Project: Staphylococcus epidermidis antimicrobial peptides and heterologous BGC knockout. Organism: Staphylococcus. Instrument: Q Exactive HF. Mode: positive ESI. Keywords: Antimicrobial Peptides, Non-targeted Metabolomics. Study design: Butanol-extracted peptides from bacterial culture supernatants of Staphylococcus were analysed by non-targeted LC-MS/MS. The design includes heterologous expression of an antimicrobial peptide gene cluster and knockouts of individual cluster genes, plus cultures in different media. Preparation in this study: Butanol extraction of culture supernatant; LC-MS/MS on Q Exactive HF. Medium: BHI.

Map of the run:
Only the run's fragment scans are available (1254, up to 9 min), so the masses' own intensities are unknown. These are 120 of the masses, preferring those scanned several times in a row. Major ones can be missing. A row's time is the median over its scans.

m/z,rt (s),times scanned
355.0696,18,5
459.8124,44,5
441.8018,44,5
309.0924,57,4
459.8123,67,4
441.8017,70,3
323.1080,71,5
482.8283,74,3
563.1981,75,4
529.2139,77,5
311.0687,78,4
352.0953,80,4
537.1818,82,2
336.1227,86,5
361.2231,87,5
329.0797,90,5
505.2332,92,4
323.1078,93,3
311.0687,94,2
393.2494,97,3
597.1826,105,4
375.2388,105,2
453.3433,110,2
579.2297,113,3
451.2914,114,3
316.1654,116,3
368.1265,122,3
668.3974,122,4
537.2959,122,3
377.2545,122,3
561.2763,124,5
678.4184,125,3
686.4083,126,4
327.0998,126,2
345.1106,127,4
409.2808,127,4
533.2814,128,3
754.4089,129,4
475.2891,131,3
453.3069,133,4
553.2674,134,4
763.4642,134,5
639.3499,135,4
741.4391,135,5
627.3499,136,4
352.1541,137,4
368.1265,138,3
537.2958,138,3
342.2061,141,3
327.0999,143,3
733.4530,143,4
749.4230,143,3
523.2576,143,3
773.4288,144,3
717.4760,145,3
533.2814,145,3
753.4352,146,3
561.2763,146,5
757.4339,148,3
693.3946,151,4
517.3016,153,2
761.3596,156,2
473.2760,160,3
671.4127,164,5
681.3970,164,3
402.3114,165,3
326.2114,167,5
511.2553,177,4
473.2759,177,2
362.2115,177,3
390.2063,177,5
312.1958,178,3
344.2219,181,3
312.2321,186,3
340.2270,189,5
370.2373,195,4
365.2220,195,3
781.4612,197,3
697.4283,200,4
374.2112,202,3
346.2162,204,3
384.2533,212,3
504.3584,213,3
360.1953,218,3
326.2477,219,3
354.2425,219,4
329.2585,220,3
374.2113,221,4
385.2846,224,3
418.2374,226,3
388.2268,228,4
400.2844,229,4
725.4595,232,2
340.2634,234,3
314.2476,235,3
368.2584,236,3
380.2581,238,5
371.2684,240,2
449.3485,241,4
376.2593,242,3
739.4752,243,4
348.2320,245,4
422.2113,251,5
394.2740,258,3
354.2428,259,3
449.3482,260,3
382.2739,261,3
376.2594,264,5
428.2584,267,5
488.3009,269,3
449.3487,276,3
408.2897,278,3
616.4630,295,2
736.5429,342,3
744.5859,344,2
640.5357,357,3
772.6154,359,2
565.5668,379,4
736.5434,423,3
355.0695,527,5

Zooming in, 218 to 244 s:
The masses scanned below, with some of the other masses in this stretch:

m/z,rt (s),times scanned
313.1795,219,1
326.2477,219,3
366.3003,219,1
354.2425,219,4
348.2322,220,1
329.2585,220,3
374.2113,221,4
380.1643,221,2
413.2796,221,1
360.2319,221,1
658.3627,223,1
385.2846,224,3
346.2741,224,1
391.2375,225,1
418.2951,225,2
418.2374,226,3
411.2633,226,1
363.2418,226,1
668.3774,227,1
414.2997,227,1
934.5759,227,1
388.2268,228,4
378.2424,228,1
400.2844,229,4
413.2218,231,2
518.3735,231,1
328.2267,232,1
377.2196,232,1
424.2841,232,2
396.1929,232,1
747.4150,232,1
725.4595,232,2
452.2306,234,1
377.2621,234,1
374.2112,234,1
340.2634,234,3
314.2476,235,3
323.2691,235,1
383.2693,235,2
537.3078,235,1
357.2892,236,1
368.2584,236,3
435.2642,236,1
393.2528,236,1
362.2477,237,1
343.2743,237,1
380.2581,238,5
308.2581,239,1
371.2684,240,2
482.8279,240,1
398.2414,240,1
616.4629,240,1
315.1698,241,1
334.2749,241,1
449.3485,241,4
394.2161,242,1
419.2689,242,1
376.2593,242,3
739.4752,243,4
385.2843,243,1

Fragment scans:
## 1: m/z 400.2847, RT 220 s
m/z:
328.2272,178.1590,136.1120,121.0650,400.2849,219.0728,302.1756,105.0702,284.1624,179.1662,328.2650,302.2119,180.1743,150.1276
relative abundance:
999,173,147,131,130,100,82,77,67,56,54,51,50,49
The ion is C25H38NO3+.
Annotated peaks: m/z 105.0702 C8H9+ | m/z 121.0650 C8H9O+ | m/z 136.1120 C9H14N+ | m/z 150.1276 C10H16N+ | m/z 178.1590 C12H20N+ | m/z 180.1743 C12H22N+ | m/z 302.1756 C18H24NO3+ (C7H14 lost) | m/z 302.2119 C19H28NO2+ (C6H10O lost) | m/z 328.2272 C21H30NO2+ (C4H8O lost) | m/z 328.2650 C22H34NO+ (C3H4O2 lost) | m/z 400.2849 C25H38NO3+ (precursor)

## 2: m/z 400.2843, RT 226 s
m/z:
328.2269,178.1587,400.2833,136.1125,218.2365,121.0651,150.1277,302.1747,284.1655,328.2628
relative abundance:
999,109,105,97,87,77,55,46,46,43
The ion is C25H38NO3+.

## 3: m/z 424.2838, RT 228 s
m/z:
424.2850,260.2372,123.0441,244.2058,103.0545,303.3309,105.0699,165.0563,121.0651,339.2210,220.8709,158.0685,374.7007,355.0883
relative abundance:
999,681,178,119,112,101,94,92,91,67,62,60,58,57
By mass alone: 123.0441 C7H7O2+, 121.0651 C8H9O+, 105.0699 C8H9+, 103.0545 C8H7+. Ranked ion formulas (unconfirmed): C27H38NO3+, score 0.47.

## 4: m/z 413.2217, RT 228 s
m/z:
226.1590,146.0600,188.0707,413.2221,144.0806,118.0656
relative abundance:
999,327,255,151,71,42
Ion C27H29N2O2+, likely [M+H]+ of C27H28N2O2; structure open.
Annotated peaks: m/z 118.0656 C8H8N+ | m/z 144.0806 C10H10N+ | m/z 146.0600 C9H8NO+ | m/z 188.0707 C11H10NO2+ | m/z 226.1590 C16H20N+ (C11H9NO2 lost) | m/z 413.2221 C27H29N2O2+ (precursor)
Ranked candidates for C27H28N2O2 [M+H]+: O=C(O)C(Cc1c[nH]c2ccccc12)NCCCC(c1ccccc1)c1ccccc1 (in silico), p=16% | none of these, p=84%

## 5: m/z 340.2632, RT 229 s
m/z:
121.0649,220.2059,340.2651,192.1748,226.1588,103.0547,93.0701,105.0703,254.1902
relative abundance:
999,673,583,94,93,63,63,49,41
Ion C23H34NO+, likely [M+H]+ of C23H33NO; structure open.
Annotated peaks: m/z 93.0701 C7H9+ | m/z 103.0547 C8H7+ | m/z 105.0703 C8H9+ | m/z 121.0649 C8H9O+ | m/z 192.1748 C13H22N+ (C10H12O lost) | m/z 220.2059 C15H26N+ (C8H8O lost) | m/z 226.1588 C16H20N+ (C7H14O lost) | m/z 254.1902 C18H24N+ (C5H10O lost) | m/z 340.2651 C23H34NO+ (precursor)
Ranked candidates for C23H33NO [M+H]+: Oc1ccc(CCNCCCCCCCCCc2ccccc2)cc1 (in silico), p=11% | CCCCCCCN(CCc1ccccc1)CCc1ccc(O)cc1 (in silico), p=3% | none of these, p=86%

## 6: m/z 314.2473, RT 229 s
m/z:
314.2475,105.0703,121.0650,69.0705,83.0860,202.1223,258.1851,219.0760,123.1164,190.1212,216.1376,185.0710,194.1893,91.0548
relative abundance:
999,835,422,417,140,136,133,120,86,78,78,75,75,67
The ion is C21H32NO+.
Annotated peaks: m/z 69.0705 C5H9+ | m/z 83.0860 C6H11+ | m/z 91.0548 C7H7+ | m/z 105.0703 C8H9+ | m/z 121.0650 C8H9O+ (C13H23N lost) | m/z 123.1164 C9H15+ (C12H17NO lost) | m/z 202.1223 C13H16NO+ (C8H16 lost) | m/z 258.1851 C17H24NO+ (C4H8 lost) | m/z 314.2475 C21H32NO+ (precursor)

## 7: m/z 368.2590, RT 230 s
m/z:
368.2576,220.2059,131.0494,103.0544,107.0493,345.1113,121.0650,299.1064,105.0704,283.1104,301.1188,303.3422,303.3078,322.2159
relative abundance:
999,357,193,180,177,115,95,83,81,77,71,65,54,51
Ion C24H34NO2+, likely [M+H]+ of C24H33NO2; structure open.
Annotated peaks: m/z 103.0544 C8H7+ | m/z 105.0704 C8H9+ | m/z 107.0493 C7H7O+ | m/z 121.0650 C8H9O+ | m/z 131.0494 C9H7O+ | m/z 220.2059 C15H26N+ (C9H8O2 lost) | m/z 368.2576 C24H34NO2+ (precursor)

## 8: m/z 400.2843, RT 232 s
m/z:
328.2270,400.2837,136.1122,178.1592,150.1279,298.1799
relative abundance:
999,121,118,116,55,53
The ion is C25H38NO3+.
Annotated peaks: m/z 136.1122 C9H14N+ | m/z 150.1279 C10H16N+ | m/z 178.1592 C12H20N+ | m/z 328.2270 C21H30NO2+ (C4H8O lost) | m/z 400.2837 C25H38NO3+ (precursor)

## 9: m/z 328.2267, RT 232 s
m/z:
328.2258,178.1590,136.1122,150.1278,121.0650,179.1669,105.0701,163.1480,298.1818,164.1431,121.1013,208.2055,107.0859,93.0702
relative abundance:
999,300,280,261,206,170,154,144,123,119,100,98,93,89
Ranked ion formulas (unconfirmed): C21H30NO2+, score 0.86. If right, neutral C21H29NO2, [M+H]+. Under C21H30NO2+: assigned product ions: 298.1818 C19H24NO2+, 178.1590 C12H20N+, 164.1431 C11H18N+, 163.1480 C12H19+, 150.1278 C10H16N+, 136.1122 C9H14N+, 121.1013 C9H13+, 121.0650 C8H9O+, 107.0859 C8H11+, 105.0701 C8H9+, 93.0702 C7H9+.

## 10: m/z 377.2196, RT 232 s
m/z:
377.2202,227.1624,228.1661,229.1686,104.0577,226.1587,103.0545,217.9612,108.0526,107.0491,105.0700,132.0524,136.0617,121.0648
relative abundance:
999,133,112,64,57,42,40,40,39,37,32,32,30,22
By mass alone: 136.0617 C5H6N5+, 121.0648 C8H9O+, 107.0491 C7H7O+, 105.0700 C8H9+, 103.0545 C8H7+. Possible markers: 136.0617 (protonated adenine).

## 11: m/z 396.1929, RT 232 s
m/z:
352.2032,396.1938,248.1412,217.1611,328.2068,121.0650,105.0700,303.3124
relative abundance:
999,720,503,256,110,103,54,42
The ion is C25H27NNaO2+. Another ion of the same compound would help confirm this.

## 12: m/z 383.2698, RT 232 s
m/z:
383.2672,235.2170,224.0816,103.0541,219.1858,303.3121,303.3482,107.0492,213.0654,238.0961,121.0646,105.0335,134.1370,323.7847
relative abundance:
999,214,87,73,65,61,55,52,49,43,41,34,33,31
By mass alone: 107.0492 C7H7O+, 105.0335 C7H5O+, 103.0541 C8H7+. Possible markers: 105.0335 (benzoyl).

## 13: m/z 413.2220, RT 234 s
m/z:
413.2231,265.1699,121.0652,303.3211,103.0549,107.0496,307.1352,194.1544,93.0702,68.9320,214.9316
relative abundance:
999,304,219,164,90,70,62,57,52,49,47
Best ion formula, uncertain: C27H29N2O2+. A better scan would help confirm this.
Annotated peaks: m/z 93.0702 C7H9+ | m/z 103.0549 C8H7+ | m/z 107.0496 C7H7O+ | m/z 121.0652 C8H9O+ | m/z 194.1544 C12H20NO+ | m/z 265.1699 C18H21N2+ (C9H8O2 lost) | m/z 413.2231 C27H29N2O2+ (precursor)
Ranked candidates for C27H28N2O2 [M+H]+: O=C(O)C(Cc1c[nH]c2ccccc12)NCCCC(c1ccccc1)c1ccccc1 (in silico), p=10% | none of these, p=90%

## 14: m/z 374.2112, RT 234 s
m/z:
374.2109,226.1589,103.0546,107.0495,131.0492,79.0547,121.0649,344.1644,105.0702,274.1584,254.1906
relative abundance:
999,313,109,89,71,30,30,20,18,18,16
The ion is C25H28NO2+.
Annotated peaks: m/z 79.0547 C6H7+ | m/z 103.0546 C8H7+ | m/z 105.0702 C8H9+ | m/z 107.0495 C7H7O+ | m/z 121.0649 C8H9O+ | m/z 131.0492 C9H7O+ | m/z 226.1589 C16H20N+ (C9H8O2 lost) | m/z 254.1906 C18H24N+ (C7H4O2 lost) | m/z 344.1644 C23H22NO2+ (C2H6 lost) | m/z 374.2109 C25H28NO2+ (precursor)

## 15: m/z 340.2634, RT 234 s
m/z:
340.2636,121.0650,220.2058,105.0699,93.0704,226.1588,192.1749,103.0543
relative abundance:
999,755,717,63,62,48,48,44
Ion C23H34NO+, likely [M+H]+ of C23H33NO; structure open.
Annotated peaks: m/z 93.0704 C7H9+ | m/z 103.0543 C8H7+ | m/z 105.0699 C8H9+ | m/z 121.0650 C8H9O+ | m/z 192.1749 C13H22N+ (C10H12O lost) | m/z 220.2058 C15H26N+ (C8H8O lost) | m/z 226.1588 C16H20N+ (C7H14O lost) | m/z 340.2636 C23H34NO+ (precursor)
Ranked candidates for C23H33NO [M+H]+: Oc1ccc(CCNCCCCCCCCCc2ccccc2)cc1 (in silico), p=11% | CCCCCCCN(CCc1ccccc1)CCc1ccc(O)cc1 (in silico), p=3% | none of these, p=86%

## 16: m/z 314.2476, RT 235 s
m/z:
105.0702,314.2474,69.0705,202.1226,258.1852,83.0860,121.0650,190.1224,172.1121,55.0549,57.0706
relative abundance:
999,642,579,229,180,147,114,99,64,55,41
The ion is C21H32NO+.
Annotated peaks: m/z 55.0549 C4H7+ | m/z 57.0706 C4H9+ | m/z 69.0705 C5H9+ | m/z 83.0860 C6H11+ | m/z 105.0702 C8H9+ | m/z 121.0650 C8H9O+ (C13H23N lost) | m/z 172.1121 C12H14N+ (C9H18O lost) | m/z 190.1224 C12H16NO+ (C9H16 lost) | m/z 202.1226 C13H16NO+ (C8H16 lost) | m/z 258.1852 C17H24NO+ (C4H8 lost) | m/z 314.2474 C21H32NO+ (precursor)

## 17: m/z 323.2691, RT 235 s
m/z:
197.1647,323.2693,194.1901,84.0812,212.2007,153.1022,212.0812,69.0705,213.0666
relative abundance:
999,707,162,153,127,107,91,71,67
The ion is C19H35N2O2+.
Annotated peaks: m/z 69.0705 C5H9+ | m/z 84.0812 C5H10N+ | m/z 153.1022 C8H13N2O+ (C11H22O lost) | m/z 194.1901 C13H24N+ (C6H11NO2 lost) | m/z 197.1647 C11H21N2O+ (C8H14O lost) | m/z 212.2007 C13H26NO+ (C6H9NO lost) | m/z 323.2693 C19H35N2O2+ (precursor)

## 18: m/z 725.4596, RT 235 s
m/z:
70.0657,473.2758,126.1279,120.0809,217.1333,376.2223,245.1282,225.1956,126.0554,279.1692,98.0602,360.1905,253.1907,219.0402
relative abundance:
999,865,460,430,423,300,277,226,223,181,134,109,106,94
By mass alone: 126.1279 C8H16N+, 126.0554 C6H8NO2+, 120.0809 C8H10N+, 98.0602 C5H8NO+, 70.0657 C4H8N+. Possible markers: 120.0809 (phenylalanine immonium), 70.0657 (proline immonium).

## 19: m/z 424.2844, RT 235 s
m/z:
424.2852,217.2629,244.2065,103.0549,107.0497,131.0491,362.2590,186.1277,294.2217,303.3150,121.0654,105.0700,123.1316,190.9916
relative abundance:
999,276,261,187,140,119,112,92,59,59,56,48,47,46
Best ion formula, uncertain: C27H38NO3+.
Annotated peaks: m/z 103.0549 C8H7+ | m/z 105.0700 C8H9+ | m/z 107.0497 C7H7O+ | m/z 121.0654 C8H9O+ | m/z 131.0491 C9H7O+ | m/z 186.1277 C13H16N+ | m/z 244.2065 C17H26N+ (C10H12O3 lost) | m/z 294.2217 C21H28N+ (C6H10O3 lost) | m/z 424.2852 C27H38NO3+ (precursor)

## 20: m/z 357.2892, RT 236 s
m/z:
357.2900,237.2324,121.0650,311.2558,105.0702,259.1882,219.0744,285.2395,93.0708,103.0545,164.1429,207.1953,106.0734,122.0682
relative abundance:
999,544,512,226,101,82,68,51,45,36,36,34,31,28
Comes out with scan 5, and the two masses fit one molecule, C23H33NO, as [M+H]+ there and [M+NH4]+ here. From this scan alone: By mass alone: 121.0650 C8H9O+, 105.0702 C8H9+, 103.0545 C8H7+.

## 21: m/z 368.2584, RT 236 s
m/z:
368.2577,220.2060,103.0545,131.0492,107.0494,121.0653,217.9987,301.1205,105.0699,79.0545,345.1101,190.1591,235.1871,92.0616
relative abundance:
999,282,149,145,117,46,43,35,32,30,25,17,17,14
Ion C24H34NO2+, likely [M+H]+ of C24H33NO2; structure open.
Annotated peaks: m/z 79.0545 C6H7+ | m/z 103.0545 C8H7+ | m/z 105.0699 C8H9+ | m/z 107.0494 C7H7O+ | m/z 121.0653 C8H9O+ | m/z 131.0492 C9H7O+ | m/z 190.1591 C13H20N+ (C11H14O2 lost) | m/z 220.2060 C15H26N+ (C9H8O2 lost) | m/z 368.2577 C24H34NO2+ (precursor)

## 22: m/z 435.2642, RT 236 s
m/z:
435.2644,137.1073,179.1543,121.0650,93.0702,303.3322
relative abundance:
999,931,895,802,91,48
Best ion formula, uncertain: C27H35N2O3+.
Annotated peaks: m/z 93.0702 C7H9+ | m/z 121.0650 C8H9O+ | m/z 137.1073 C8H13N2+ | m/z 179.1543 C11H19N2+ | m/z 435.2644 C27H35N2O3+ (precursor)

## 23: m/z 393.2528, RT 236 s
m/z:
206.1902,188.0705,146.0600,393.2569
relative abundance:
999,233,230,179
The ion is C25H33N2O2+.
Annotated peaks: m/z 146.0600 C9H8NO+ | m/z 188.0705 C11H10NO2+ | m/z 206.1902 C14H24N+ (C11H9NO2 lost) | m/z 393.2569 C25H33N2O2+ (precursor)

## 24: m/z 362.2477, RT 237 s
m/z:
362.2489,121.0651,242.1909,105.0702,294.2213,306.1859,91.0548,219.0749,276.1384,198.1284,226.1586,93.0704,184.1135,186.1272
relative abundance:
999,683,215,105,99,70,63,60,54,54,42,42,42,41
The ion is C25H32NO+.
Annotated peaks: m/z 91.0548 C7H7+ | m/z 93.0704 C7H9+ | m/z 105.0702 C8H9+ | m/z 121.0651 C8H9O+ | m/z 184.1135 C13H14N+ (C12H18O lost) | m/z 198.1284 C14H16N+ (C11H16O lost) | m/z 242.1909 C17H24N+ (C8H8O lost) | m/z 276.1384 C19H18NO+ (C6H14 lost) | m/z 306.1859 C21H24NO+ (C4H8 lost) | m/z 362.2489 C25H32NO+ (precursor)

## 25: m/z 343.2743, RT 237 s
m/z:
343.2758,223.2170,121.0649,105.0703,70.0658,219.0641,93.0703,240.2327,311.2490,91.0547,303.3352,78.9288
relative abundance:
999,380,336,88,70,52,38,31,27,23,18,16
The ion is C22H35N2O+.
Annotated peaks: m/z 70.0658 C4H8N+ | m/z 91.0547 C7H7+ | m/z 93.0703 C7H9+ | m/z 105.0703 C8H9+ | m/z 121.0649 C8H9O+ | m/z 223.2170 C14H27N2+ (C8H8O lost) | m/z 240.2327 C15H30NO+ (C7H5N lost) | m/z 311.2490 C21H31N2+ (CH4O lost) | m/z 343.2758 C22H35N2O+ (precursor)

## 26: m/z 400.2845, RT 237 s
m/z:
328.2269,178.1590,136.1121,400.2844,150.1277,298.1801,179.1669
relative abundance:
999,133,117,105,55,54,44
The ion is C25H38NO3+.

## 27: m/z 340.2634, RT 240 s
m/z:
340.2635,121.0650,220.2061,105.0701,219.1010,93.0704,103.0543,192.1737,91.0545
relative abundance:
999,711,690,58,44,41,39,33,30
Ion C23H34NO+, likely [M+H]+ of C23H33NO; structure open.
Annotated peaks: m/z 91.0545 C7H7+ | m/z 93.0704 C7H9+ | m/z 103.0543 C8H7+ | m/z 105.0701 C8H9+ | m/z 121.0650 C8H9O+ | m/z 220.2061 C15H26N+ (C8H8O lost) | m/z 340.2635 C23H34NO+ (precursor)
Ranked candidates for C23H33NO [M+H]+: Oc1ccc(CCNCCCCCCCCCc2ccccc2)cc1 (in silico), p=11% | CCCCCCCN(CCc1ccccc1)CCc1ccc(O)cc1 (in silico), p=3% | none of these, p=86%

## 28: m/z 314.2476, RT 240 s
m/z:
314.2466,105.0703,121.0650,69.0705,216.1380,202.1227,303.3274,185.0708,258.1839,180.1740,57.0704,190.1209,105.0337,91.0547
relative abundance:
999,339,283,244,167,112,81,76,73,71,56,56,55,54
Ranked ion formulas (unconfirmed): C21H32NO+, score 0.74. If right, neutral C21H31NO, [M+H]+. Under C21H32NO+: fragment formulas: 216.1380 C14H18NO+, 202.1227 C13H16NO+, 121.0650 C8H9O+, 105.0703 C8H9+, 105.0337 C7H5O+, 91.0547 C7H7+, 69.0705 C5H9+, 57.0704 C4H9+.

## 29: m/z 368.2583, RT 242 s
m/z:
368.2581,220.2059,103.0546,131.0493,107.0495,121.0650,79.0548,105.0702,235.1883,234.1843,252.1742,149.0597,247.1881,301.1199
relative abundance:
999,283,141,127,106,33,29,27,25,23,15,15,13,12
Ion C24H34NO2+, likely [M+H]+ of C24H33NO2; structure open.
Annotated peaks: m/z 79.0548 C6H7+ | m/z 103.0546 C8H7+ | m/z 105.0702 C8H9+ | m/z 107.0495 C7H7O+ | m/z 121.0650 C8H9O+ | m/z 131.0493 C9H7O+ | m/z 149.0597 C9H9O2+ | m/z 220.2059 C15H26N+ (C9H8O2 lost) | m/z 368.2581 C24H34NO2+ (precursor)

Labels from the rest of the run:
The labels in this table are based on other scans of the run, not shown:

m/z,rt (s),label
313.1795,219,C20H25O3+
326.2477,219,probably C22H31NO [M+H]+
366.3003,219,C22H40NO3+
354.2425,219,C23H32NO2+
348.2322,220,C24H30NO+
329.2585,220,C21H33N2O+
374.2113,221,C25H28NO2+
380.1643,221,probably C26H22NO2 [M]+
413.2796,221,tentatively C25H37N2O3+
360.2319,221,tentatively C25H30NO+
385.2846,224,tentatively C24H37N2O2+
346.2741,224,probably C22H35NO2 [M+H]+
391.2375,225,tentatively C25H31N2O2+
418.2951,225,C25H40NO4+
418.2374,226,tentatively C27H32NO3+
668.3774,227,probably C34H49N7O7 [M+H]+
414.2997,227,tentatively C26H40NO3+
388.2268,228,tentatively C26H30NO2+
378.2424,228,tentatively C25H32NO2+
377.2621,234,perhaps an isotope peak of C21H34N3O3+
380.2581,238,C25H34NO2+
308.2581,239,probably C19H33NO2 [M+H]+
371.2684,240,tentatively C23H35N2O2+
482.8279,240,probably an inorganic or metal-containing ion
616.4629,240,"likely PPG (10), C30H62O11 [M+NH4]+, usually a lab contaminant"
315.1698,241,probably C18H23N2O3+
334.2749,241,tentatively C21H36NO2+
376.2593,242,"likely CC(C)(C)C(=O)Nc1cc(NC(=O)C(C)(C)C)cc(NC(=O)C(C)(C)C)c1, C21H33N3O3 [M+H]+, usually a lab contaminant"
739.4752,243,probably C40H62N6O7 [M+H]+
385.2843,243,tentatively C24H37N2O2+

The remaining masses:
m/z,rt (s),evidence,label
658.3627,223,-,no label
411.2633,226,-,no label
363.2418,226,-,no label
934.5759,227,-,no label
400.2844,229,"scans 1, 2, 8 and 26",C25H38NO3+
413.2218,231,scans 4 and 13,probably C27H28N2O2 [M+H]+
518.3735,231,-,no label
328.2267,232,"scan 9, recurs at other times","no label (perhaps background, or a peak's tail)"
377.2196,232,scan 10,no label
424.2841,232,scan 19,tentatively C27H38NO3+
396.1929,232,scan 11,probably C25H27NNaO2+
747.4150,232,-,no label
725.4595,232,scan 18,no label
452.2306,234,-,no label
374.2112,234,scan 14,C25H28NO2+
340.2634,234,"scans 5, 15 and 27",probably C23H33NO [M+H]+
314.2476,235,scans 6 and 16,C21H32NO+
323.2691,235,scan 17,C19H35N2O2+
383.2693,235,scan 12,no label
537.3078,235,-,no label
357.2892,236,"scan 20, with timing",probably [M+NH4]+ of the molecule that gives 340.2634 (C23H33NO)
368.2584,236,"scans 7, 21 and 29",probably C24H33NO2 [M+H]+
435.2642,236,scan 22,tentatively C27H35N2O3+
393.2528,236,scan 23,C25H33N2O2+
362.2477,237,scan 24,C25H32NO+
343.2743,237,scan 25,C22H35N2O+
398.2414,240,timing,"probably [M+Na]+ of the molecule that gives 376.2593 (C21H33N3O3), usually a lab contaminant"
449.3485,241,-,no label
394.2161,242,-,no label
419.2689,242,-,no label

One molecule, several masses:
- At 234 s, 2 masses probably come from one molecule, C23H33NO: 340.2634 [M+H]+ and 357.2892 [M+NH4]+.
- At 242 s, 2 masses probably come from one molecule, likely CC(C)(C)C(=O)Nc1cc(NC(=O)C(C)(C)C)cc(NC(=O)C(C)(C)C)c1 (C21H33N3O3), usually a lab contaminant: 376.2593 [M+H]+ and 398.2414 [M+Na]+.